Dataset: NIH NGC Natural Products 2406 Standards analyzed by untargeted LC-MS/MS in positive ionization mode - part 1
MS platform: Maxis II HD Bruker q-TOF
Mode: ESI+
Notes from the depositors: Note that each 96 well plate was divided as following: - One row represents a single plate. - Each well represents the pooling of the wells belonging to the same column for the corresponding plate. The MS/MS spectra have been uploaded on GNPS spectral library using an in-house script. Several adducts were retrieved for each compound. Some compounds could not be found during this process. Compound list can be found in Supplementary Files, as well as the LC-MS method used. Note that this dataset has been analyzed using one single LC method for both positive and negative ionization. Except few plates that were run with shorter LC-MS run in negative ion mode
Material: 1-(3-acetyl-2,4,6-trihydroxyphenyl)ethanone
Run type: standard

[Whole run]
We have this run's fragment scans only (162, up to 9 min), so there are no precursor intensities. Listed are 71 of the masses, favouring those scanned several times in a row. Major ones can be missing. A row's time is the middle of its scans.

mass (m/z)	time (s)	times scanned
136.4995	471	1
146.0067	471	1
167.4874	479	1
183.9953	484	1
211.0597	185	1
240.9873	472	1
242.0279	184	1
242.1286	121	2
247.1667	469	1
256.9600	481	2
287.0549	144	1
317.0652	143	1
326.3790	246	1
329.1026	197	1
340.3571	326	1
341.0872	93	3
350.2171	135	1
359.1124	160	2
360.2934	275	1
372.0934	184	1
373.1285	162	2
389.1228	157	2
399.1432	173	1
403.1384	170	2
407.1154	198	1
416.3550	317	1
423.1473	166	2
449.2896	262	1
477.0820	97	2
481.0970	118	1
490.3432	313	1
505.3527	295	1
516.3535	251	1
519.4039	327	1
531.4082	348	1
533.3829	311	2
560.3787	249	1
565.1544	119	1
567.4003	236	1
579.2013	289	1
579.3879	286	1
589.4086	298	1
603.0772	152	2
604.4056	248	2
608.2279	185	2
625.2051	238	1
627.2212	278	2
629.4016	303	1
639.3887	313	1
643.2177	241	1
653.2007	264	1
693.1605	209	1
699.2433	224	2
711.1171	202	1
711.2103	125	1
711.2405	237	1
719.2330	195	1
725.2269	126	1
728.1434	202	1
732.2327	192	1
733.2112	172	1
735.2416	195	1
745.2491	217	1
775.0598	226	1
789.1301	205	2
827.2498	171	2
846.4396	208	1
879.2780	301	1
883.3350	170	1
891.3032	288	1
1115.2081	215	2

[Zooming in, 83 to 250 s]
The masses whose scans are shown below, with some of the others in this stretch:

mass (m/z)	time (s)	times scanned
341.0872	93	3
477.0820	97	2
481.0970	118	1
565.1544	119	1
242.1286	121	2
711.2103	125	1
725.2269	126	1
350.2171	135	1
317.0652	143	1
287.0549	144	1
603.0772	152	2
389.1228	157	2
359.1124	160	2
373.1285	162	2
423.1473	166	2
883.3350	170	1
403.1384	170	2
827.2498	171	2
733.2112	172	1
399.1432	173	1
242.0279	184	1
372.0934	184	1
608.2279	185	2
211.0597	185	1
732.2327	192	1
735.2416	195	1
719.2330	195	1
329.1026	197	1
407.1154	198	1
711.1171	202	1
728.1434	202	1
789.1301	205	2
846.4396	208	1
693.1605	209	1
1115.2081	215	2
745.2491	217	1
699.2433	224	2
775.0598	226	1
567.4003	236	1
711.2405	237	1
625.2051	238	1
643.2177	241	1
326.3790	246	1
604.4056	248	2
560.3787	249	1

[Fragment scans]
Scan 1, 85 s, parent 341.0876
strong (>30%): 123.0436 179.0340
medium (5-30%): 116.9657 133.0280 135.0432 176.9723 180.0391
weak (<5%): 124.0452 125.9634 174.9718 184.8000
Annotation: Losses: C6H10O5 (an anhydrohexose) to 179.0340. C15H16O9, seen as [M+H]+. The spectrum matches Esculin, C1(O)C(Oc2cc3ccc(=O)oc3cc2O)OC(CO)C(O)C1O (MSI level 2). Ambiguous: Cichoriin (O=c1ccc2cc(O)c(OC3OC(CO)C(O)C(O)C3O)cc2o1) fits too. Compound class: Coumarins and derivatives.

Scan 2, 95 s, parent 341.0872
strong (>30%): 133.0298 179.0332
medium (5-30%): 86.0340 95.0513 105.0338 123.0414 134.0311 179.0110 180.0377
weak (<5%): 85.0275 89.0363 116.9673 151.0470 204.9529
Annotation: Best ion formula, uncertain: C15H17O9+. This scan alone may not settle the call.
Possible structures for C15H16O9 [M+H]+ (probability):
Daphnin, O=c1ccc2ccc(OC3OC(CO)C(O)C(O)C3O)c(O)c2o1, p=6%
Esculin, O=c1ccc2cc(OC3OC(CO)C(O)C(O)C3O)c(O)cc2o1, p=4%
O=c1oc2cc(OC3OC(CO)C(O)C(O)C3O)ccc2cc1O, p=4%
O=c1ccc2c(O)cc(OC3OC(CO)C(O)C(O)C3O)cc2o1, p=4%
O=c1oc2cc(O)ccc2cc1OC1OC(CO)C(O)C(O)C1O, p=3%
none of these, p=79%

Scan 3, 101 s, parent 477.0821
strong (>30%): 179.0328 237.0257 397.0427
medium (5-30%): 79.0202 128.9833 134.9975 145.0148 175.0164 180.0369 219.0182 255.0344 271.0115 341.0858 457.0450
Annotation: No formula scored well. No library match.

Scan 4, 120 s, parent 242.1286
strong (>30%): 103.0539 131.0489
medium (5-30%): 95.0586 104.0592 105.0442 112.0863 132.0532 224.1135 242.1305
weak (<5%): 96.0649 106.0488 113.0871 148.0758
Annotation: Likely formula C14H15N3O ([M+H]+, ion C14H16N3O+). Class: Cinnamic acids and derivatives.
Possible structures for C14H15N3O [M+H]+ (probability):
N-[2-(1H-imidazol-5-yl)ethyl]-3-phenylprop-2-enamide, O=C(C=Cc1ccccc1)NCCc1cnc[nH]1, p=37%
none of these, p=63%

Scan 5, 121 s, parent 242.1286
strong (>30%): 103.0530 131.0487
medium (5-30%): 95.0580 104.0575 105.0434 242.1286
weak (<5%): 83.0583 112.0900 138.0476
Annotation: N-[2-(1H-imidazol-5-yl)ethyl]-3-phenylprop-2-enamide, C14H15N3O, [M+H]+, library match (level 2). SMILES c1ccccc1C=CC(=O)NCCc1c[nH]cn1. (Benzenoids / Benzene and substituted derivatives)

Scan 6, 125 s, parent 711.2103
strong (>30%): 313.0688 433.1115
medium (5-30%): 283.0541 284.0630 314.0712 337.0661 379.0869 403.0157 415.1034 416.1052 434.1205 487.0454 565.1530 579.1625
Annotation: Mass differences fit C6H10O4 to 565.1530. Likely formula C32H38O18 ([M+H]+, ion C32H39O18+).

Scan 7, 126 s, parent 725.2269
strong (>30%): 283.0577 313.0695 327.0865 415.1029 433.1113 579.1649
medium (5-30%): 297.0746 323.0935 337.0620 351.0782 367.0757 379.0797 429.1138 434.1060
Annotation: Peaks explained: 433.1113 C21H21O10+, 313.0695 C17H13O6+. Likely formula C33H40O18 ([M+H]+, ion C33H41O18+). Class: Flavonoids.

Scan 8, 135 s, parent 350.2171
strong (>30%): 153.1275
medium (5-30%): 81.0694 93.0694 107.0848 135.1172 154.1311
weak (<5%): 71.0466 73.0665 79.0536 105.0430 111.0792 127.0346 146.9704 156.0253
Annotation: Likely formula C16H28O7 ([M+NH4]+, ion C16H32NO7+).

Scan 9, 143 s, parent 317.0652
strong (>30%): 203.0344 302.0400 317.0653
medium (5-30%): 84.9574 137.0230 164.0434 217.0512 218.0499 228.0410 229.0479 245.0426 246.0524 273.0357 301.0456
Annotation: Composition C16H13O7+; not identified further.

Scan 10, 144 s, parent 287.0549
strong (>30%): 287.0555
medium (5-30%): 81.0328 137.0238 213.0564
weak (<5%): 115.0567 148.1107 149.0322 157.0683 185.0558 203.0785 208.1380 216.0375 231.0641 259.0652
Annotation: Composition C15H11O6+; not identified further.

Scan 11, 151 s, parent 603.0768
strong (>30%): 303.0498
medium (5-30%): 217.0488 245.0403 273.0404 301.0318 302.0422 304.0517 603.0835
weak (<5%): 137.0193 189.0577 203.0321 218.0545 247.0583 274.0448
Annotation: Assigned ions: 303.0498 C15H11O7+, 273.0404 C14H9O6+, 217.0488 C12H9O4+. Composition C30H19O14+; not identified further. Class: Flavonoids.

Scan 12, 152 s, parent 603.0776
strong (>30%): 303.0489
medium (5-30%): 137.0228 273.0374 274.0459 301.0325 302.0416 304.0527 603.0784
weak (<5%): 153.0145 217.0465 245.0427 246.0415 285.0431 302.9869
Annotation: Composition C30H19O14+; not identified further. Class: Flavonoids.

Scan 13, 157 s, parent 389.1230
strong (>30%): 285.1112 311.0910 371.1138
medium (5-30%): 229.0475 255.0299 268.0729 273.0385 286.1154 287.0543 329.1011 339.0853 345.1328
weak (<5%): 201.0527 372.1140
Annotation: Mass differences fit H2O to 371.1138, CO2 to 345.1328, C2H4O2 to 329.1011. Assigned ions: 371.1138 C20H19O7+, 329.1011 C18H17O6+, 311.0910 C18H15O5+, 285.1112 C17H17O4+. Likely formula C20H20O8 ([M+H]+, ion C20H21O8+).

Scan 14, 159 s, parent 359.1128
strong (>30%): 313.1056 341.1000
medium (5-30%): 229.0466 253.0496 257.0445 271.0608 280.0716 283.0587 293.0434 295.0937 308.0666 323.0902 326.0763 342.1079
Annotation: Likely formula C19H18O7 ([M+H]+, ion C19H19O7+).

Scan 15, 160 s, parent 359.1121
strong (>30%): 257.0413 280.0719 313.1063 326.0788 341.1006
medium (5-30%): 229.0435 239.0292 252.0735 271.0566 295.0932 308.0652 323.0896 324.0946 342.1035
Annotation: Mass differences fit CH2O2 to 313.1063. Likely formula C19H18O7 ([M+H]+, ion C19H19O7+).

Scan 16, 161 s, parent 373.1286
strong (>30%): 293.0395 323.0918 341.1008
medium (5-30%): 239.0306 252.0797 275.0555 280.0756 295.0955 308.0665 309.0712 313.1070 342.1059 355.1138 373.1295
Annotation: Composition C20H21O7+; not identified further.
Possible structures for C20H20O7 [M+H]+ (probability):
isoherqueinone, COc1c(O)c2c3c(c1O)C(=O)C1(O)C(=C3C(C)=CC2=O)OC(C)C1(C)C, p=7%
Atrovenetinone methyl acetal, COC1(O)C(=O)c2c(O)cc(C)c3c4c(c(O)c(c23)C1=O)C(C)(C)C(C)O4, p=4%
none of these, p=89%

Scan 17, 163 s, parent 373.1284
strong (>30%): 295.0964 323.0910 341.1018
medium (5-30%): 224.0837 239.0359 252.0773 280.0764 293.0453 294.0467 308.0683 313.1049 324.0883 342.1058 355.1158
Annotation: Composition C20H21O7+; not identified further.
Possible structures for C20H20O7 [M+H]+ (probability):
isoherqueinone, COc1c(O)c2c3c(c1O)C(=O)C1(O)C(=C3C(C)=CC2=O)OC(C)C1(C)C, p=7%
Atrovenetinone methyl acetal, COC1(O)C(=O)c2c(O)cc(C)c3c4c(c(O)c(c23)C1=O)C(C)(C)C(C)O4, p=4%
none of these, p=89%

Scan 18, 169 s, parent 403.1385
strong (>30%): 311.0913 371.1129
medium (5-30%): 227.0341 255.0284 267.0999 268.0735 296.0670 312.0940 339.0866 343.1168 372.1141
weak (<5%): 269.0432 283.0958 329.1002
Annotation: Assigned ions: 371.1129 C20H19O7+, 343.1168 C19H19O6+, 339.0866 C19H15O6+, 311.0913 C18H15O5+, 269.0432 C15H9O5+, 227.0341 C13H7O4+. Likely formula C21H22O8 ([M+H]+, ion C21H23O8+).

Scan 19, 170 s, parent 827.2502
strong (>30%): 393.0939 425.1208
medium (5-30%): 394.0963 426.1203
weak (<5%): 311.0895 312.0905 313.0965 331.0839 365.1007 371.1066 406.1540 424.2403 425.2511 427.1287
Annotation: Comes out with scan 18, and the two masses fit one molecule, C21H22O8, as [M+H]+ there and [2M+Na]+ here. That would make the ion C42H44NaO16+.

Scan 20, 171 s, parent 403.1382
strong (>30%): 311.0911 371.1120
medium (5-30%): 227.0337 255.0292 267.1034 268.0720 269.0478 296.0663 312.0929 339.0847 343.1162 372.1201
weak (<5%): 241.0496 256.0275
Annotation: Likely formula C21H22O8 ([M+H]+, ion C21H23O8+).

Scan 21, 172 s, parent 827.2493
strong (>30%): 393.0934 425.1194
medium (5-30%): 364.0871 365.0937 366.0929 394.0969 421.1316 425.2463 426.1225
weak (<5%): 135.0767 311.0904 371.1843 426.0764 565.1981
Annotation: Appears at about the same time as scan 18, and the two masses fit one molecule, C21H22O8, as [M+H]+ there and [2M+Na]+ here. That would make the ion C42H44NaO16+.

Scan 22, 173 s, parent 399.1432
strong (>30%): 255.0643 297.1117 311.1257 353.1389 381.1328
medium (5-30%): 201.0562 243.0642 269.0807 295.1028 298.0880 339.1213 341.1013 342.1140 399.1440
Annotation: Mass differences fit H2O to 381.1328, CH2O2 to 353.1389, C2H4O2 to 339.1213. Likely formula C22H22O7 ([M+H]+, ion C22H23O7+).

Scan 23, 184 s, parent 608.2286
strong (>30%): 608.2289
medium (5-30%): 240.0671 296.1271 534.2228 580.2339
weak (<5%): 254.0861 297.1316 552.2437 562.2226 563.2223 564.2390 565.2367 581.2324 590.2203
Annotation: Mass differences fit H2O to 590.2203, CO to 580.2339, CO2 to 564.2390, CH2O2 to 562.2226. No formula scored well. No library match.

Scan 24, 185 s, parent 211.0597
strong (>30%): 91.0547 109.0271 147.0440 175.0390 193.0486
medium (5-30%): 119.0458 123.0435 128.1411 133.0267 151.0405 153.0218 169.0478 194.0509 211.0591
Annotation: Mass differences fit H2O to 193.0486, 2 H2O to 175.0390, CH2O2 + H2O to 147.0440. Best ion formula, uncertain: C10H11O5+. The call may need more than this one scan.
Possible structures for C10H10O5 [M+H]+ (probability):
2,4-diacetylphloroglucinol, CC(=O)c1c(O)cc(O)c(C(C)=O)c1O, p=37%
3,5-diacetyl-4-hydroxy-6-methylpyran-2-one, CC(=O)c1c(C)oc(=O)c(C(C)=O)c1O, p=4%
none of these, p=59%

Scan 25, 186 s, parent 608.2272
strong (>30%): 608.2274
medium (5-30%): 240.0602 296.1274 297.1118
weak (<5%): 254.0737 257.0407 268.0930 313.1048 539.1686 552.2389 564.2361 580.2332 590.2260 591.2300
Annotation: Mass differences fit CO to 580.2332, CO2 to 564.2361. No formula scored well. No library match.

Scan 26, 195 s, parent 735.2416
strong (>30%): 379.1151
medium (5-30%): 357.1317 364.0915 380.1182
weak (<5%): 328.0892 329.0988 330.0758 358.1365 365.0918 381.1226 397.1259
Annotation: Best ion formula, uncertain: C40H40NaO12+.

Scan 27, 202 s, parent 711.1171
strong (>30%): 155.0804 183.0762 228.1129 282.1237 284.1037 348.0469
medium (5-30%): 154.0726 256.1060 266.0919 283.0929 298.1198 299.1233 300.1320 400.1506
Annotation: Composition C21H29N8O16P2+; not identified further.

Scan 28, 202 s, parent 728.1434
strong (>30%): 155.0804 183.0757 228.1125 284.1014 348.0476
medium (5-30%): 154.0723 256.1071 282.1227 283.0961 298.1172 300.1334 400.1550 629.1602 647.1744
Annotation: Composition C30H30N7O11S2+; not identified further.

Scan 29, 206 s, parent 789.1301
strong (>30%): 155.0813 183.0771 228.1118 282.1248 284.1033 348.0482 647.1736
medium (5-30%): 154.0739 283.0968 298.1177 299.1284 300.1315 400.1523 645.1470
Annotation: No formula scored well. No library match.

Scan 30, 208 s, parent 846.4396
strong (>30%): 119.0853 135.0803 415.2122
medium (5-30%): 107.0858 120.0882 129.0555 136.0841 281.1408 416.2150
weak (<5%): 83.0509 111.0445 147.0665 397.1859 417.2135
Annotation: Low-mass fragments fit 129.0555 C6H9O3+, 119.0853 C9H11+, 107.0858 C8H11+. No formula scored well. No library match.

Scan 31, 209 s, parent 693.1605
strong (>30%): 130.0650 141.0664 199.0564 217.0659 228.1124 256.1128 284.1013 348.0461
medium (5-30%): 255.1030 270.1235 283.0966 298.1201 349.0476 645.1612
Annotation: Low-mass fragments fit 130.0650 C9H8N+. No formula scored well. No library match.

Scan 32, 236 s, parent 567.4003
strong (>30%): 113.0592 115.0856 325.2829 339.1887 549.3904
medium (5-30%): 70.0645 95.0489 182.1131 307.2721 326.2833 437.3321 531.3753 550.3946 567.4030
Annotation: Mass differences fit H2O to 549.3904. Assigned ions: 549.3904 C31H53N2O6+, 113.0592 C6H9O2+. Best ion formula, uncertain: C31H55N2O7+.

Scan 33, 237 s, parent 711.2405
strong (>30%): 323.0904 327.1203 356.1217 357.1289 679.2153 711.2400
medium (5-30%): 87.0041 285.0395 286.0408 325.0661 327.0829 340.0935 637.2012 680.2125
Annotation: Mass differences fit CH4O to 679.2153. Best ion formula, uncertain: C38H40NaO12+.

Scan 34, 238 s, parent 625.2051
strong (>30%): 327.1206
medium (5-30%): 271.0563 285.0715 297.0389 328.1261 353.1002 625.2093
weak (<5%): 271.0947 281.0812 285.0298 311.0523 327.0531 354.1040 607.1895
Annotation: Ranked ion formulas (unconfirmed): C28H37N2O12S+ 0.10. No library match.

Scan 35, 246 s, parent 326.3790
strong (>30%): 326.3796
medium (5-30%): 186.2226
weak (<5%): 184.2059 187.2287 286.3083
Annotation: [M]+ of C22H48N: Didecyl-dimethylammonium, CCCCCCCCCC[N+](C)(C)CCCCCCCCCC, or an isomer much like it. Class: Organonitrogen compounds.

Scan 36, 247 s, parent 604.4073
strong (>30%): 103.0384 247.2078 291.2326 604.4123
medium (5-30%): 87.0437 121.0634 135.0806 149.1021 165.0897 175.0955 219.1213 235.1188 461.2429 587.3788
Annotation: Low-mass fragments fit 135.0806 C9H11O+, 103.0384 C4H7O3+, 87.0437 C4H7O2+. No formula scored well. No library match.

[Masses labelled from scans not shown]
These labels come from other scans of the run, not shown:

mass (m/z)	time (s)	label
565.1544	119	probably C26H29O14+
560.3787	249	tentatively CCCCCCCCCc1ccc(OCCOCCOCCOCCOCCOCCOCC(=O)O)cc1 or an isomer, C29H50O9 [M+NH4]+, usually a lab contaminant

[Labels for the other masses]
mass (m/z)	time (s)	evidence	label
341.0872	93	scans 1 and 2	putatively Esculin or an isomer, C15H16O9 [M+H]+
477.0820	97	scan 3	no label
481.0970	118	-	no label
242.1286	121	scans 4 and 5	putatively N-[2-(1H-imidazol-5-yl)ethyl]-3-phenylprop-2-enamide, C14H15N3O [M+H]+
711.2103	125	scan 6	probably C32H38O18 [M+H]+
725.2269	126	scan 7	probably C33H40O18 [M+H]+
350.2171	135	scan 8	probably C16H28O7 [M+NH4]+
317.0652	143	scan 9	probably C16H13O7+
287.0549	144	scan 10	C15H11O6+
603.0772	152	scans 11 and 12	C30H19O14+
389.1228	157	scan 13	probably C20H20O8 [M+H]+
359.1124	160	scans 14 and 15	probably C19H18O7 [M+H]+
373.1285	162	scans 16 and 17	C20H21O7+
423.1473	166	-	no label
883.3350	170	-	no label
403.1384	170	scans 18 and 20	probably C21H22O8 [M+H]+
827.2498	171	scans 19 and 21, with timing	probably [2M+Na]+ of the molecule that gives 403.1384 (C21H22O8)
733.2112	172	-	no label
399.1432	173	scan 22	probably C22H22O7 [M+H]+
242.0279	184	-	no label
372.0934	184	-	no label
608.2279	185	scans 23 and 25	no label
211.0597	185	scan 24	tentatively C10H11O5+
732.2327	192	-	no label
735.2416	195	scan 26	tentatively C40H40NaO12+
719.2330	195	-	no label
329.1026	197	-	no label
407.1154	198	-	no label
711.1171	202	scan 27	C21H29N8O16P2+
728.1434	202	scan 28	C30H30N7O11S2+
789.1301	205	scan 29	no label
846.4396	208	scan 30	no label
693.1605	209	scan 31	no label
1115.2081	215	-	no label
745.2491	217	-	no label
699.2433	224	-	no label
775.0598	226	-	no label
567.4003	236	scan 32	tentatively C31H55N2O7+
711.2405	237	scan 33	tentatively C38H40NaO12+
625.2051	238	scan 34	no label
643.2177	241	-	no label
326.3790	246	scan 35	Didecyl-dimethylammonium or an isomer, C22H48N [M]+, usually a lab contaminant
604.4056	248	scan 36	no label

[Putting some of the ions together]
- At 170 s, 2 masses probably come from one molecule, C21H22O8: 403.1384 [M+H]+ and 827.2498 [2M+Na]+.